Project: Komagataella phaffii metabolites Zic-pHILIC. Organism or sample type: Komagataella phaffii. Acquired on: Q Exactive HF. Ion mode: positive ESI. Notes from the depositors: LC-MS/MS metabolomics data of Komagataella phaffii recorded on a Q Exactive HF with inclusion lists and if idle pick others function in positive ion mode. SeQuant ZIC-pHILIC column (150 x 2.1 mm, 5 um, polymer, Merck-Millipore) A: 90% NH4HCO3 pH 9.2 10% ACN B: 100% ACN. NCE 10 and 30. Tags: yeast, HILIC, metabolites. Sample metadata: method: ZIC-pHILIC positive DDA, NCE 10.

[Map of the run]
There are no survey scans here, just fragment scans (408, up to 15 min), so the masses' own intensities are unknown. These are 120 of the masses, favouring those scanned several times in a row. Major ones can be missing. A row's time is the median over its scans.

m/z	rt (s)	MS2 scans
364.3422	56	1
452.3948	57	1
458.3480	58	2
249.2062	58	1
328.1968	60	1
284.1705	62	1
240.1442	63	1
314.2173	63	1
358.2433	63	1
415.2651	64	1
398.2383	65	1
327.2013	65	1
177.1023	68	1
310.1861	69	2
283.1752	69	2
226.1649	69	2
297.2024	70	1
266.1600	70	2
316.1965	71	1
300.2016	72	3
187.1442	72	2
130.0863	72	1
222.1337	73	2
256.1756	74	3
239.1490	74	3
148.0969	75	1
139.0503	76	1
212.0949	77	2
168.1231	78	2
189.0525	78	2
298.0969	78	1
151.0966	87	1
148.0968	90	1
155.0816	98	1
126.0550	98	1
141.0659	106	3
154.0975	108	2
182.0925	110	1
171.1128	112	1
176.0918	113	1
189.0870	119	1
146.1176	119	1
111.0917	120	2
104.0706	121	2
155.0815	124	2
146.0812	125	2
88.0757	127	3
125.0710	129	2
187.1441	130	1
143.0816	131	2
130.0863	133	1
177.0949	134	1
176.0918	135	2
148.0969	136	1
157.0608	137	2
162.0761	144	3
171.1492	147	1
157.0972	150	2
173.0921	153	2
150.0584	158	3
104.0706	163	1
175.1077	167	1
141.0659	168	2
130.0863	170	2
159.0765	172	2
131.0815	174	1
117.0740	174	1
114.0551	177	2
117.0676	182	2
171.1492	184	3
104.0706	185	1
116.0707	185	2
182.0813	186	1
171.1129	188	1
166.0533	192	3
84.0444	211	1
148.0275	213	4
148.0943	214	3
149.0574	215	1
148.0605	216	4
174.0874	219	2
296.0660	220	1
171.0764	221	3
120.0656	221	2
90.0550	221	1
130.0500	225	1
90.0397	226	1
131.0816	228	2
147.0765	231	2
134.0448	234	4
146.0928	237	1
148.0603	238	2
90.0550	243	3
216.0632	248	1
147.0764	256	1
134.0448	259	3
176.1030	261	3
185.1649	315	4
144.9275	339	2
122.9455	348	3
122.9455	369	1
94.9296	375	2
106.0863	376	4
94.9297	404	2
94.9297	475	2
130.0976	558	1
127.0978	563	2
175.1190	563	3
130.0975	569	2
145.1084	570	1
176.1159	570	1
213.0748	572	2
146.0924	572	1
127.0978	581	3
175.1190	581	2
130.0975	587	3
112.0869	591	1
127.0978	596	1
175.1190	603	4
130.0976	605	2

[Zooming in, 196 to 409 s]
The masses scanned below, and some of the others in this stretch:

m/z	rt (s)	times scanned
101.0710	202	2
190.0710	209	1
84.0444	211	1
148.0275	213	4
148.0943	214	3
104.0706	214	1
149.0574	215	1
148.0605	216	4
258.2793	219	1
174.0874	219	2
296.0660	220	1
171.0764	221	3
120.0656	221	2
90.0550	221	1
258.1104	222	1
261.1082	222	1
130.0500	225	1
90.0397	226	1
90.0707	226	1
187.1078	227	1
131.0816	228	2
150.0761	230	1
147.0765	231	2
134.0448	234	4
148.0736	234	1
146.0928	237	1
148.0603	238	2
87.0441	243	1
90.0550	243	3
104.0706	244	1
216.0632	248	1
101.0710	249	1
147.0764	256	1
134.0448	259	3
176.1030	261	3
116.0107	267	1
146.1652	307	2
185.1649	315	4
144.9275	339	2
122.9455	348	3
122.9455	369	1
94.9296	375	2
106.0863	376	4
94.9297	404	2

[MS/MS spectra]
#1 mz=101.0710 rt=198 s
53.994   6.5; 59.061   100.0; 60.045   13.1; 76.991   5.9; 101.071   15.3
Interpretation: C4H9N2O+; most likely C4H8N2O as [M+H]+. No structure assigned.
Peaks: 59.061: C2H7N2+ (loss of C2H2O); 60.045: C2H6NO+ (loss of C2H3N); 101.071: C4H9N2O+ (precursor)

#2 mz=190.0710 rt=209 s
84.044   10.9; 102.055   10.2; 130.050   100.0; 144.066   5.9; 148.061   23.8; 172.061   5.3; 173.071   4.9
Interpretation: [M+H]+, C7H11NO5, CC(O)=NC(CCC(=O)O)C(=O)O, N-acetyl-dl-glutamic acid [level 2]. Class: Organic acids and derivatives / Carboxylic acids and derivatives.
Peaks: 84.044: C4H6NO+; 102.055: C4H8NO2+ (loss of C3H4O3); 130.050: C5H8NO3+ (piece *CC(N=C(C)O)C(=O)O); 144.066: C6H10NO3+ (loss of CH2O2); 148.061: C5H10NO4+ (loss of C2H2O); 172.061: C7H10NO4+ (loss of H2O)

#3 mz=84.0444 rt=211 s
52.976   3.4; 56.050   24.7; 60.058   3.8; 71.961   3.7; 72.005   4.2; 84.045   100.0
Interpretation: Composition C4H6NO+; not identified further. May be an in-source fragment.
Peaks: 56.050: C3H6N+ (loss of CO); 84.045: C4H6NO+ (precursor)

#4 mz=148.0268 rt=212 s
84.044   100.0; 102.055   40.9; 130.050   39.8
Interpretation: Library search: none. No formula scored well. Small ions: 84.044 C4H6NO+. Often a marker: 84.044 (glutamate or glutamine fragment); isomers are possible.

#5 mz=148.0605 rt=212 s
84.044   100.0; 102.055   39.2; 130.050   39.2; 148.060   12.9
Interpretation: [M+H]+, C5H9NO4, NC(CCC(=O)O)C(=O)O, glutamic acid [level 2].
Peaks: 84.044: C4H6NO+ (loss of CH2O2 + H2O); 102.055: C4H8NO2+ (loss of CH2O2); 130.050: C5H8NO3+ (loss of H2O); 148.060: C5H10NO4+ (precursor)

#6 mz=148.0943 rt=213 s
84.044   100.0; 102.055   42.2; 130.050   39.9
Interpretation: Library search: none. No formula scored well. Small ions: 102.055 C4H8NO2+.

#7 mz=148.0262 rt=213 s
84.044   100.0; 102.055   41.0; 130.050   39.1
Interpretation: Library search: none. No formula scored well. Small ions: 84.044 C4H6NO+. Often a marker: 84.044 (glutamate or glutamine fragment); isomers are possible.

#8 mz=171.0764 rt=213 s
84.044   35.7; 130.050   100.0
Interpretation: Composition C7H11N2O3+; not identified further.
Peaks: 84.044: C4H6NO+ (loss of C3H5NO2); 130.050: C5H8NO3+ (loss of C2H3N)

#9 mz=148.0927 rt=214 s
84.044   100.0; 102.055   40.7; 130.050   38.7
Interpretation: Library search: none. No formula scored well.

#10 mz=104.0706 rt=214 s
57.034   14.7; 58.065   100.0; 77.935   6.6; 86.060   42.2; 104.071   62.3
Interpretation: [M+H]+ of C4H9NO2; a weak lead is 3-aminoisobutanoic acid, CC(CN)C(=O)O or something close to it.
Peaks: 57.034: C3H5O+ (loss of CH5NO); 58.065: C3H8N+ (loss of CH2O2); 86.060: C4H8NO+ (loss of H2O); 104.071: C4H10NO2+ (precursor)
Chance of each structure for C4H9NO2 [M+H]+: 3-aminoisobutanoic acid, CC(CN)C(=O)O, p=0.35; something else, p=0.65

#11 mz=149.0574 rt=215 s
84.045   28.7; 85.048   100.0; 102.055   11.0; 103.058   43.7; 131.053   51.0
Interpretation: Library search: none. No formula scored well. Small ions: 102.055 C4H8NO2+, 84.045 C4H6NO+. Often a marker: 84.045 (glutamate or glutamine fragment); isomers are possible.

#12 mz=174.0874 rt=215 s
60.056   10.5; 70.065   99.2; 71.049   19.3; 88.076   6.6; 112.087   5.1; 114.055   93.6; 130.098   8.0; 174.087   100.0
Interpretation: Likely 2-oxoarginine, N=C(N)NCCCC(=O)C(=O)O (C6H11N3O3, [M+H]+). Likely class: Carboxylic acids and derivatives.
Peaks: 70.065: C4H8N+; 71.049: C4H7O+; 88.076: C4H10NO+ (loss of C2H2N2O2); 112.087: C5H10N3+ (loss of CH2O3); 114.055: C5H8NO2+ (loss of CH4N2O); 130.098: C5H12N3O+ (loss of CO2); 174.087: C6H12N3O3+ (precursor)
Chance of each structure for C6H11N3O3 [M+H]+: 2-oxoarginine, N=C(N)NCCCC(=O)C(=O)O, p=0.70; something else, p=0.30

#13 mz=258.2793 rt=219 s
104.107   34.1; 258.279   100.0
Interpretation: Composition C16H36NO+; not identified further.
Peaks: 104.107: C5H14NO+; 258.279: C16H36NO+ (precursor)

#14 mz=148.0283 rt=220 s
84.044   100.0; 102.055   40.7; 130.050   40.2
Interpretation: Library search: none. No formula scored well. Small ions: 102.055 C4H8NO2+, 84.044 C4H6NO+. Often a marker: 84.044 (glutamate or glutamine fragment); isomers are possible.

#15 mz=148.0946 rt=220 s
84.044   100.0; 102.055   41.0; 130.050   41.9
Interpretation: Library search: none. No formula scored well. Small ions: 102.055 C4H8NO2+.

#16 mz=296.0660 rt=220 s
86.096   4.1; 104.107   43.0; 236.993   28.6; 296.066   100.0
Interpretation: Glycero-3-phosphocholine, C[N+](C)(C)CCOP(=O)([O-])OCC(O)CO; C8H20NO6P, [M+K]+. No standard was run. Likely class: Glycerophospholipids.
Peaks: 86.096: C5H12N+; 104.107: C5H14NO+ choline; 236.993: C5H11KO6P+ (piece *CCOP(=O)([O-])OCC(O)CO); 296.066: C8H20KNO6P+ (precursor)
Chance of each structure for C8H20NO6P [M+K]+: Glycero-3-phosphocholine, C[N+](C)(C)CCOP(=O)([O-])OCC(O)CO, p=0.93; something else, p=0.07

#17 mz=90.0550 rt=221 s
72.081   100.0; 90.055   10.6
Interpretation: Tentative composition C3H8NO2+. Much of the strong signal is not assigned to this ion.

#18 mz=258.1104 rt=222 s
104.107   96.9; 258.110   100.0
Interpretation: Appears at about the same time as scan 16, and the two masses fit one molecule, C8H20NO6P, as [M+K]+ there and [M+H]+ here. That would make the ion C8H21NO6P+.
Peaks: 104.107: C5H14NO+; 258.110: C8H21NO6P+ (precursor)

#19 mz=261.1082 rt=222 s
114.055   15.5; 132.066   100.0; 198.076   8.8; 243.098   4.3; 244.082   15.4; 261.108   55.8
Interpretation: C10H17N2O6+; most likely C10H16N2O6 as [M+H]+. No structure assigned. Likely class: Carboxylic acids and derivatives.
Peaks: 114.055: C5H8NO2+; 132.066: C5H10NO3+; 198.076: C9H12NO4+ (loss of CH5NO2); 243.098: C10H15N2O5+ (loss of H2O); 244.082: C10H14NO6+ (loss of NH3); 261.108: C10H17N2O6+ (precursor)
Chance of each structure for C10H16N2O6 [M+H]+: NC(CCC(=O)NCC(=O)CCC(=O)O)C(=O)O (in silico), p=0.09; NC(CCC(=O)NC(CCC=O)C(=O)O)C(=O)O, p=0.06; NC(CCC(=O)NC(C=O)CCC(=O)O)C(=O)O (in silico), p=0.03; something else, p=0.82

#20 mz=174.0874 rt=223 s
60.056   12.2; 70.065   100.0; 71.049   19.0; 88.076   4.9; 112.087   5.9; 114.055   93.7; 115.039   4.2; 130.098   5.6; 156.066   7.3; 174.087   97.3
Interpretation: Likely 2-oxoarginine, N=C(N)NCCCC(=O)C(=O)O (C6H11N3O3, [M+H]+). Likely class: Carboxylic acids and derivatives.
Peaks: 70.065: C4H8N+; 71.049: C4H7O+; 88.076: C4H10NO+ (loss of C2H2N2O2); 112.087: C5H10N3+ (loss of CH2O3); 114.055: C5H8NO2+ (loss of CH4N2O); 115.039: C5H7O3+ (piece *CCCC(=O)C(=O)O); 130.098: C5H12N3O+ (loss of CO2); 174.087: C6H12N3O3+ (precursor)
Chance of each structure for C6H11N3O3 [M+H]+: 2-oxoarginine, N=C(N)NCCCC(=O)C(=O)O, p=0.70; something else, p=0.30

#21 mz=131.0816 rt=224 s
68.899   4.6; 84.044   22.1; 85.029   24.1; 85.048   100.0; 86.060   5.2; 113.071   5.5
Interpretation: C5H11N2O2+; most likely C5H10N2O2 as [M+H]+. No structure assigned. Much of the strong signal is not assigned to this ion.

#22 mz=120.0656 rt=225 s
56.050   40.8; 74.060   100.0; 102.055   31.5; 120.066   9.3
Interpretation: C4H10NO3+; most likely C4H9NO3 as [M+H]+. No structure assigned. Likely class: Carboxylic acids and derivatives.
Peaks: 56.050: C3H6N+ (loss of CH2O2 + H2O); 74.060: C3H8NO+ (loss of CH2O2); 102.055: C4H8NO2+ (loss of H2O); 120.066: C4H10NO3+ (precursor)
Chance of each structure for C4H9NO3 [M+H]+: threonine, CC(O)C(N)C(=O)O, p=0.16; something else, p=0.84

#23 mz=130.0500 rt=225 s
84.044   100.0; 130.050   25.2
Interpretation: C5H8NO3+; most likely C5H7NO3 as [M+H]+. No structure assigned.
Peaks: 84.044: C4H6NO+ (loss of CH2O2); 130.050: C5H8NO3+ (precursor)
Chance of each structure for C5H7NO3 [M+H]+: Pyroglutamic acid, O=C1CCC(C(=O)O)N1, p=0.27; something else, p=0.73

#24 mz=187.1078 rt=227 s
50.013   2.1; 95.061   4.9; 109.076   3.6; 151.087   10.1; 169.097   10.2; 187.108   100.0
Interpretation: C8H15N2O3+; most likely C8H14N2O3 as [M+H]+. No structure assigned.
Peaks: 95.061: C5H7N2+ (loss of C3H8O3); 109.076: C6H9N2+ (loss of C2H6O3); 151.087: C8H11N2O+ (loss of 2 H2O); 169.097: C8H13N2O2+ (loss of H2O); 187.108: C8H15N2O3+ (precursor)

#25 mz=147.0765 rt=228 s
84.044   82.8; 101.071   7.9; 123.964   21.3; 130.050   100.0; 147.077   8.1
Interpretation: Neutral formula C5H10N2O3 ([M+H]+); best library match Glutamine, SMILES N=C(O)CCC(N)C(=O)O.
Peaks: 84.044: C4H6NO+ (loss of CH5NO2); 101.071: C4H9N2O+ (loss of CH2O2); 130.050: C5H8NO3+ (loss of NH3); 147.077: C5H11N2O3+ (precursor)

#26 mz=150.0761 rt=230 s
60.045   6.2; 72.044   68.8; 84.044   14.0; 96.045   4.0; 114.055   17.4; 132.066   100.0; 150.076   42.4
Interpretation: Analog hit: Glucosamine | NC1C(O)OC(CO)C(O)C1O | [M+H]+ | delta -30.0106 | -CH2O. 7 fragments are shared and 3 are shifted. Likely C5H11NO4, observed as [M+H]+. The formula is firmer than the structure.
Peaks: 60.045: C2H6NO+ (loss of C3H6O3); 72.044: C3H6NO+ (loss of C2H6O3); 84.044: C4H6NO+; 96.045: C5H6NO+ (loss of 3 H2O); 114.055: C5H8NO2+ (loss of 2 H2O); 132.066: C5H10NO3+ (loss of H2O); 150.076: C5H12NO4+ (precursor)

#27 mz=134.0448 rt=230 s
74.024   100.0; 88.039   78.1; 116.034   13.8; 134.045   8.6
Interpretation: Aspartic acid, NC(CC(=O)O)C(=O)O; C4H7NO4, [M+H]+. No standard was run. Likely class: Carboxylic acids and derivatives.
Peaks: 74.024: C2H4NO2+ (loss of C2H4O2); 88.039: C3H6NO2+ (loss of CH2O2); 116.034: C4H6NO3+ (loss of H2O); 134.045: C4H8NO4+ (precursor)
Chance of each structure for C4H7NO4 [M+H]+: Aspartic acid, NC(CC(=O)O)C(=O)O, p=0.97; something else, p=0.03

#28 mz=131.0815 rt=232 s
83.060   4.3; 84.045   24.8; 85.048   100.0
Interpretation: Tentative composition C5H11N2O2+. Much of the strong signal is not assigned to this ion.

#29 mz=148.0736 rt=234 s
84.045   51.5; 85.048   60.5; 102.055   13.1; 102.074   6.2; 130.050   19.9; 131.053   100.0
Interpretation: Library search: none. No formula scored well. Small ions: 102.055 C4H8NO2+, 84.045 C4H6NO+. Often a marker: 84.045 (glutamate or glutamine fragment); isomers are possible.

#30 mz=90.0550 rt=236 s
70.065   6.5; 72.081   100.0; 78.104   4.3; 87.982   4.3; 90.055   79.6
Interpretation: Tentative composition C3H8NO2+.

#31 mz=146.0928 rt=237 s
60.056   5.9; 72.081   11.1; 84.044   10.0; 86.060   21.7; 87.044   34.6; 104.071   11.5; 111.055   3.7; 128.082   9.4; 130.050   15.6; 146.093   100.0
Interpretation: Tentatively 4-guanidinobutanoic acid, NC(N)=NCCCC(=O)O (C5H11N3O2, [M+H]+). Likely class: Carboxylic acids and derivatives.
Peaks: 72.081: C4H10N+ (loss of CH2N2O2); 84.044: C4H6NO+ (loss of CH6N2O); 86.060: C4H8NO+ (loss of CH4N2O); 87.044: C4H7O2+ (loss of CH5N3); 104.071: C4H10NO2+ (loss of CH2N2); 111.055: C5H7N2O+ (loss of H2O + NH3); 128.082: C5H10N3O+ (loss of H2O); 146.093: C5H12N3O2+ (precursor)
Chance of each structure for C5H11N3O2 [M+H]+: 4-guanidinobutanoic acid, NC(N)=NCCCC(=O)O, p=0.56; 4-(hydrazinylmethylideneamino)butanoic acid, NN=CNCCCC(=O)O, p=0.07; something else, p=0.37

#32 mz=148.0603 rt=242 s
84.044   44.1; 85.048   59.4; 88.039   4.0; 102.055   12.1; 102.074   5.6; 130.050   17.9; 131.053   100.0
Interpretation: Likely glutamic acid, NC(CCC(=O)O)C(=O)O (C5H9NO4, [M+H]+). Much of the strong signal is not assigned to this ion.

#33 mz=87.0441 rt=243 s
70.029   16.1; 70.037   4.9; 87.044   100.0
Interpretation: Tentative composition C4H7O2+. This ion alone may not settle the call.

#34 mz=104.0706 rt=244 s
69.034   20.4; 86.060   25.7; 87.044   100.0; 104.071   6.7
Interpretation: Likely gamma-Aminobutyric acid, NCCCC(=O)O (C4H9NO2, [M+H]+).
Peaks: 69.034: C4H5O+ (loss of H2O + NH3); 86.060: C4H8NO+ (loss of H2O); 87.044: C4H7O2+ (loss of NH3); 104.071: C4H10NO2+ (precursor)
Chance of each structure for C4H9NO2 [M+H]+: gamma-Aminobutyric acid, NCCCC(=O)O, p=0.75; something else, p=0.25

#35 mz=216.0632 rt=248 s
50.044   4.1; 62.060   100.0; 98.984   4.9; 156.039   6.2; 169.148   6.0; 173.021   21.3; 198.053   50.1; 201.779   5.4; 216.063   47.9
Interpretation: Likely glycerol-3-phosphoethanolamine, NCCOP(=O)(O)OCC(O)CO (C5H14NO6P, [M+H]+). Likely class: Glycerophospholipids.
Peaks: 62.060: C2H8NO+; 98.984: H4O4P+; 173.021: C3H10O6P+ (loss of C2H5N); 198.053: C5H13NO5P+ (loss of H2O); 216.063: C5H15NO6P+ (precursor)
Chance of each structure for C5H14NO6P [M+H]+: glycerol-3-phosphoethanolamine, NCCOP(=O)(O)OCC(O)CO, p=0.85; something else, p=0.15

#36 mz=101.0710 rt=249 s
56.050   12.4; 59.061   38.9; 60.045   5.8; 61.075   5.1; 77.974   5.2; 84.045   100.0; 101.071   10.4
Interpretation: C4H9N2O+; most likely C4H8N2O as [M+H]+. No structure assigned. Likely class: Carboxylic acids and derivatives.
Peaks: 56.050: C3H6N+ (loss of CH3NO); 59.061: C2H7N2+ (loss of C2H2O); 60.045: C2H6NO+ (loss of C2H3N); 84.045: C4H6NO+ (loss of NH3); 101.071: C4H9N2O+ (precursor)

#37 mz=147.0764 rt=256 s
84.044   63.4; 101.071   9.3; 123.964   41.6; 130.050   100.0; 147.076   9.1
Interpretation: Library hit: Glutamine; C5H10N2O3; [M+H]+; N=C(O)CCC(N)C(=O)O. Compound class: Carboxylic acids and derivatives.
Peaks: 84.044: C4H6NO+ (loss of CH5NO2); 101.071: C4H9N2O+ (loss of CH2O2); 130.050: C5H8NO3+ (loss of NH3); 147.076: C5H11N2O3+ (precursor)

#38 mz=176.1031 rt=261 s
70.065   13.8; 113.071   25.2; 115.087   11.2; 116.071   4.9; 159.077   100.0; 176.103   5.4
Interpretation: [M+H]+ of Citrulline (C6H13N3O3); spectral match. N=C(O)NCCCC(N)C(=O)O.
Peaks: 70.065: C4H8N+; 113.071: C5H9N2O+ (loss of CH5NO2); 115.087: C5H11N2O+ (loss of CH3NO2); 116.071: C5H10NO2+ (piece *CCCC(N)C(=O)O); 159.077: C6H11N2O3+ (loss of NH3); 176.103: C6H14N3O3+ (precursor)

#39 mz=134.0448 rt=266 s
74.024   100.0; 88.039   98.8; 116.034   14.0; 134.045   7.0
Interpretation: Aspartic acid, NC(CC(=O)O)C(=O)O; C4H7NO4, [M+H]+. No standard was run. Likely class: Carboxylic acids and derivatives.
Peaks: 74.024: C2H4NO2+ (loss of C2H4O2); 88.039: C3H6NO2+ (loss of CH2O2); 116.034: C4H6NO3+ (loss of H2O); 134.045: C4H8NO4+ (precursor)
Chance of each structure for C4H7NO4 [M+H]+: Aspartic acid, NC(CC(=O)O)C(=O)O, p=0.97; something else, p=0.03

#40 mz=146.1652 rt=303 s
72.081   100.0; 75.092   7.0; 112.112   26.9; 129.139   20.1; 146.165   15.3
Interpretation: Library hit: spermidine; C7H19N3; [M+H]+; NCCCCNCCCN.
Peaks: 72.081: C4H10N+ (piece *CCCCN); 75.092: C3H11N2+ (loss of C4H9N); 129.139: C7H17N2+ (loss of NH3); 146.165: C7H20N3+ (precursor)

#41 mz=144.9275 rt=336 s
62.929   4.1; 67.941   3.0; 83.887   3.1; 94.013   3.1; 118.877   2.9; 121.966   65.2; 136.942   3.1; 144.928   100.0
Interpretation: Reads as inorganic or metal-containing ion.

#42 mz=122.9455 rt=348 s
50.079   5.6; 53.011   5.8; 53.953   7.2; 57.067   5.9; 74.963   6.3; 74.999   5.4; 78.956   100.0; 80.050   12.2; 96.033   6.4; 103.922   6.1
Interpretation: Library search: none. No formula scored well. Losses from the precursor: CO2 to 78.956.

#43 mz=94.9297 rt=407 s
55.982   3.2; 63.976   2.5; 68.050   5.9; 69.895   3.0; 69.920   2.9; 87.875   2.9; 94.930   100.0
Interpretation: Reads as inorganic or metal-containing ion.

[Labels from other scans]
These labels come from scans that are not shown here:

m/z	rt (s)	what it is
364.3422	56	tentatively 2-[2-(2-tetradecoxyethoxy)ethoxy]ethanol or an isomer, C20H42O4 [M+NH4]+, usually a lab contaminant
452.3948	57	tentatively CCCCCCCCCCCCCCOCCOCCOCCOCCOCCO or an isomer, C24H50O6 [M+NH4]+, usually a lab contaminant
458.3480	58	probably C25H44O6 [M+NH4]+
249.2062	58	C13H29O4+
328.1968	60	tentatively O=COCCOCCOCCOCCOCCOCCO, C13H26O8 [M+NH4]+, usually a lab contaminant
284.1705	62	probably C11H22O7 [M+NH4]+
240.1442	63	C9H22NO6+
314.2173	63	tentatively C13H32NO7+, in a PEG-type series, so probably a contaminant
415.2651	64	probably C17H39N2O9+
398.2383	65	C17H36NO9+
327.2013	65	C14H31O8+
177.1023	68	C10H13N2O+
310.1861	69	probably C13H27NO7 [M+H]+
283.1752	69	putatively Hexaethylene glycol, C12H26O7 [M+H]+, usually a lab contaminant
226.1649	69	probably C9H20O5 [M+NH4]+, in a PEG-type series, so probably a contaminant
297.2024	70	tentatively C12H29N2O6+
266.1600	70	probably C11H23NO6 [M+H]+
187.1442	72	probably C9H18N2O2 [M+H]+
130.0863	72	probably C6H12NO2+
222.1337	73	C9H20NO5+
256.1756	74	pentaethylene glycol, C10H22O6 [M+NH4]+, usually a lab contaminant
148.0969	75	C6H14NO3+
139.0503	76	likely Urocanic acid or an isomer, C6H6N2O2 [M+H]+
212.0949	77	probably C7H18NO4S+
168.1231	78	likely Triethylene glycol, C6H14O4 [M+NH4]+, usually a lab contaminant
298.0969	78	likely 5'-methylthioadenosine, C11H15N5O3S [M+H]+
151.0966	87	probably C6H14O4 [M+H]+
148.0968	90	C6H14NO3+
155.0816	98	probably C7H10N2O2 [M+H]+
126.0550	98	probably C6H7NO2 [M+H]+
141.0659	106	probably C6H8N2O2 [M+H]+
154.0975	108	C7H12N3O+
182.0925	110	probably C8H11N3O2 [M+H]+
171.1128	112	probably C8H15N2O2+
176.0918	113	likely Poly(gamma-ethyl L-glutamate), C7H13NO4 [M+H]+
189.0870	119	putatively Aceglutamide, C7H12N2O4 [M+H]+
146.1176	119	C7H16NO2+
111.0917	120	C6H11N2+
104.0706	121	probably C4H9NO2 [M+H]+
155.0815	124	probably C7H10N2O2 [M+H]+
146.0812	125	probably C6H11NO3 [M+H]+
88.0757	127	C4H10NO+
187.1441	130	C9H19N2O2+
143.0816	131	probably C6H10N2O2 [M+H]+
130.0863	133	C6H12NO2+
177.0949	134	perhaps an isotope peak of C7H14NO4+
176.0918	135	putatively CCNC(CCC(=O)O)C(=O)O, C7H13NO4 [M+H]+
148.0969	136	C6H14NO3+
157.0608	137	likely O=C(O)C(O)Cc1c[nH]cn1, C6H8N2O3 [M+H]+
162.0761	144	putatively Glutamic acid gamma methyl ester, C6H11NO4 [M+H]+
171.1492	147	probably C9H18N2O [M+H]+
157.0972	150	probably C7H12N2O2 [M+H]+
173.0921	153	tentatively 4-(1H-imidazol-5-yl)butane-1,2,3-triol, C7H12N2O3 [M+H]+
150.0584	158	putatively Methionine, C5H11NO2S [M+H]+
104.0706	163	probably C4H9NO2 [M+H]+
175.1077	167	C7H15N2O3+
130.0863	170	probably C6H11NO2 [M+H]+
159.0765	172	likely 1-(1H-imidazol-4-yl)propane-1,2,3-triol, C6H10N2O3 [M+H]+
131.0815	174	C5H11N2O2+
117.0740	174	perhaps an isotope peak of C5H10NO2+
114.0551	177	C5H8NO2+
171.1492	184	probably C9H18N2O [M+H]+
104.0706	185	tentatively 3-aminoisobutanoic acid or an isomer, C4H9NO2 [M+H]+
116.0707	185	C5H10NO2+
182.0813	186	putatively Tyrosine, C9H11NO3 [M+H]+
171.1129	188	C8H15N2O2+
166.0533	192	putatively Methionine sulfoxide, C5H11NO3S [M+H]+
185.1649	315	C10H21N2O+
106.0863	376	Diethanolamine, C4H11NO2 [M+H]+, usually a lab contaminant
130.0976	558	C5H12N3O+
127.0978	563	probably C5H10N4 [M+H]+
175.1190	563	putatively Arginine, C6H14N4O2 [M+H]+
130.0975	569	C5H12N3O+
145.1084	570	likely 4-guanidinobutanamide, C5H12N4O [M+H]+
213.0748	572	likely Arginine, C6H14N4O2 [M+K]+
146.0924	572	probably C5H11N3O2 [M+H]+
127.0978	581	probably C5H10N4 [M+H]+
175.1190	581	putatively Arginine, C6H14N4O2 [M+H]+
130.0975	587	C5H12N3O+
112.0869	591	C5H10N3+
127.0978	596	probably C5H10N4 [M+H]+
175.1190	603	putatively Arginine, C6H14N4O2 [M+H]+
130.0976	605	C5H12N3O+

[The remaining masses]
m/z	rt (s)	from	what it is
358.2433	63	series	likely a PEG-type polymer or detergent, in a series with steps of C2H4O
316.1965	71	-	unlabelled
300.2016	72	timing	probably [M+NH4]+ of the molecule that gives 283.1752 (putatively Hexaethylene glycol), usually a lab contaminant
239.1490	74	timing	probably [M+H]+ of the molecule that gives 256.1756 (pentaethylene glycol), usually a lab contaminant
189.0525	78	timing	probably [M+K]+ of the molecule that gives 168.1231 (likely Triethylene glycol), usually a lab contaminant
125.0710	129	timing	probably [M+H-H2O]+ of the molecule that gives 143.0816 (C6H10N2O2)
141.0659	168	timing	probably [M+H-H2O]+ of the molecule that gives 159.0765 (likely 1-(1H-imidazol-4-yl)propane-1,2,3-triol)
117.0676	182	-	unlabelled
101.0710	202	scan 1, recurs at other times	probably C4H8N2O [M+H]+ (perhaps background, or a peak's tail)
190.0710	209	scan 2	putatively N-acetyl-dl-glutamic acid, C7H11NO5 [M+H]+
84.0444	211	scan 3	C4H6NO+
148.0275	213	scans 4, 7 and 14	unlabelled
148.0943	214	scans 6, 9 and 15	unlabelled
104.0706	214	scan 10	tentatively 3-aminoisobutanoic acid or an isomer, C4H9NO2 [M+H]+
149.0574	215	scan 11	unlabelled
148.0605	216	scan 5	putatively glutamic acid, C5H9NO4 [M+H]+
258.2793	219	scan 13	C16H36NO+
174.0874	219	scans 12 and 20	likely 2-oxoarginine, C6H11N3O3 [M+H]+
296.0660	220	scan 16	Glycero-3-phosphocholine, C8H20NO6P [M+K]+
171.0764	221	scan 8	C7H11N2O3+
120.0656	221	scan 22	probably C4H9NO3 [M+H]+
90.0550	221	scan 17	tentatively C3H8NO2+ (the spectrum may be mixed)
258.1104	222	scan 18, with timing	probably [M+H]+ of the molecule that gives 296.0660 (Glycero-3-phosphocholine)
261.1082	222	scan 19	probably C10H16N2O6 [M+H]+
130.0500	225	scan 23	probably C5H7NO3 [M+H]+
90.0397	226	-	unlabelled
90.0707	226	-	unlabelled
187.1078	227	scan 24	probably C8H14N2O3 [M+H]+
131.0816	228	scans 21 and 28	probably C5H10N2O2 [M+H]+ (the spectrum may be mixed)
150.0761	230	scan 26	probably C5H11NO4 [M+H]+
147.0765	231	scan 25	putatively Glutamine, C5H10N2O3 [M+H]+
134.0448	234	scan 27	Aspartic acid, C4H7NO4 [M+H]+
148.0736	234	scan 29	unlabelled
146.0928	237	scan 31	tentatively 4-guanidinobutanoic acid, C5H11N3O2 [M+H]+
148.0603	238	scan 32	likely glutamic acid, C5H9NO4 [M+H]+ (the spectrum may be mixed)
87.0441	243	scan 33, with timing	probably [M+H-NH3]+ of the molecule that gives 104.0706 (likely gamma-Aminobutyric acid)
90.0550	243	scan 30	tentatively C3H8NO2+
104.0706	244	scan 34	likely gamma-Aminobutyric acid, C4H9NO2 [M+H]+
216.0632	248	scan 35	likely glycerol-3-phosphoethanolamine, C5H14NO6P [M+H]+
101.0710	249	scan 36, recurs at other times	probably C4H8N2O [M+H]+ (perhaps background, or a peak's tail)
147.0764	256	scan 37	putatively Glutamine, C5H10N2O3 [M+H]+
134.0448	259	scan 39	Aspartic acid, C4H7NO4 [M+H]+
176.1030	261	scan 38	putatively Citrulline, C6H13N3O3 [M+H]+
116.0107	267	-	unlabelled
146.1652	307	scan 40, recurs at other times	putatively spermidine, C7H19N3 [M+H]+ (perhaps background, or a peak's tail)
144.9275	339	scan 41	probably an inorganic or metal-containing ion
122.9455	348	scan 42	unlabelled
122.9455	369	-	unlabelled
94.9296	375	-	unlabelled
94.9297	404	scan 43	probably an inorganic or metal-containing ion
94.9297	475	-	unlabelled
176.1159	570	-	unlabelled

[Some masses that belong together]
- At 69 s, 2 masses probably come from one molecule, putatively Hexaethylene glycol (C12H26O7), usually a lab contaminant: 283.1752 [M+H]+ and 300.2016 [M+NH4]+.
- At 74 s, 2 masses probably come from one molecule, pentaethylene glycol (C10H22O6), usually a lab contaminant: 256.1756 [M+NH4]+ and 239.1490 [M+H]+.
- At 78 s, 2 masses probably come from one molecule, likely Triethylene glycol (C6H14O4), usually a lab contaminant: 168.1231 [M+NH4]+ and 189.0525 [M+K]+.
- At 131 s, 2 masses probably come from one molecule, C6H10N2O2: 143.0816 [M+H]+ and 125.0710 [M+H-H2O]+.
- At 172 s, 2 masses probably come from one molecule, likely 1-(1H-imidazol-4-yl)propane-1,2,3-triol (C6H10N2O3): 159.0765 [M+H]+ and 141.0659 [M+H-H2O]+.
- At 220 s, 2 masses probably come from one molecule, Glycero-3-phosphocholine (C8H20NO6P): 296.0660 [M+K]+ and 258.1104 [M+H]+.
- At 244 s, 2 masses probably come from one molecule, likely gamma-Aminobutyric acid (C4H9NO2): 104.0706 [M+H]+ and 87.0441 [M+H-NH3]+.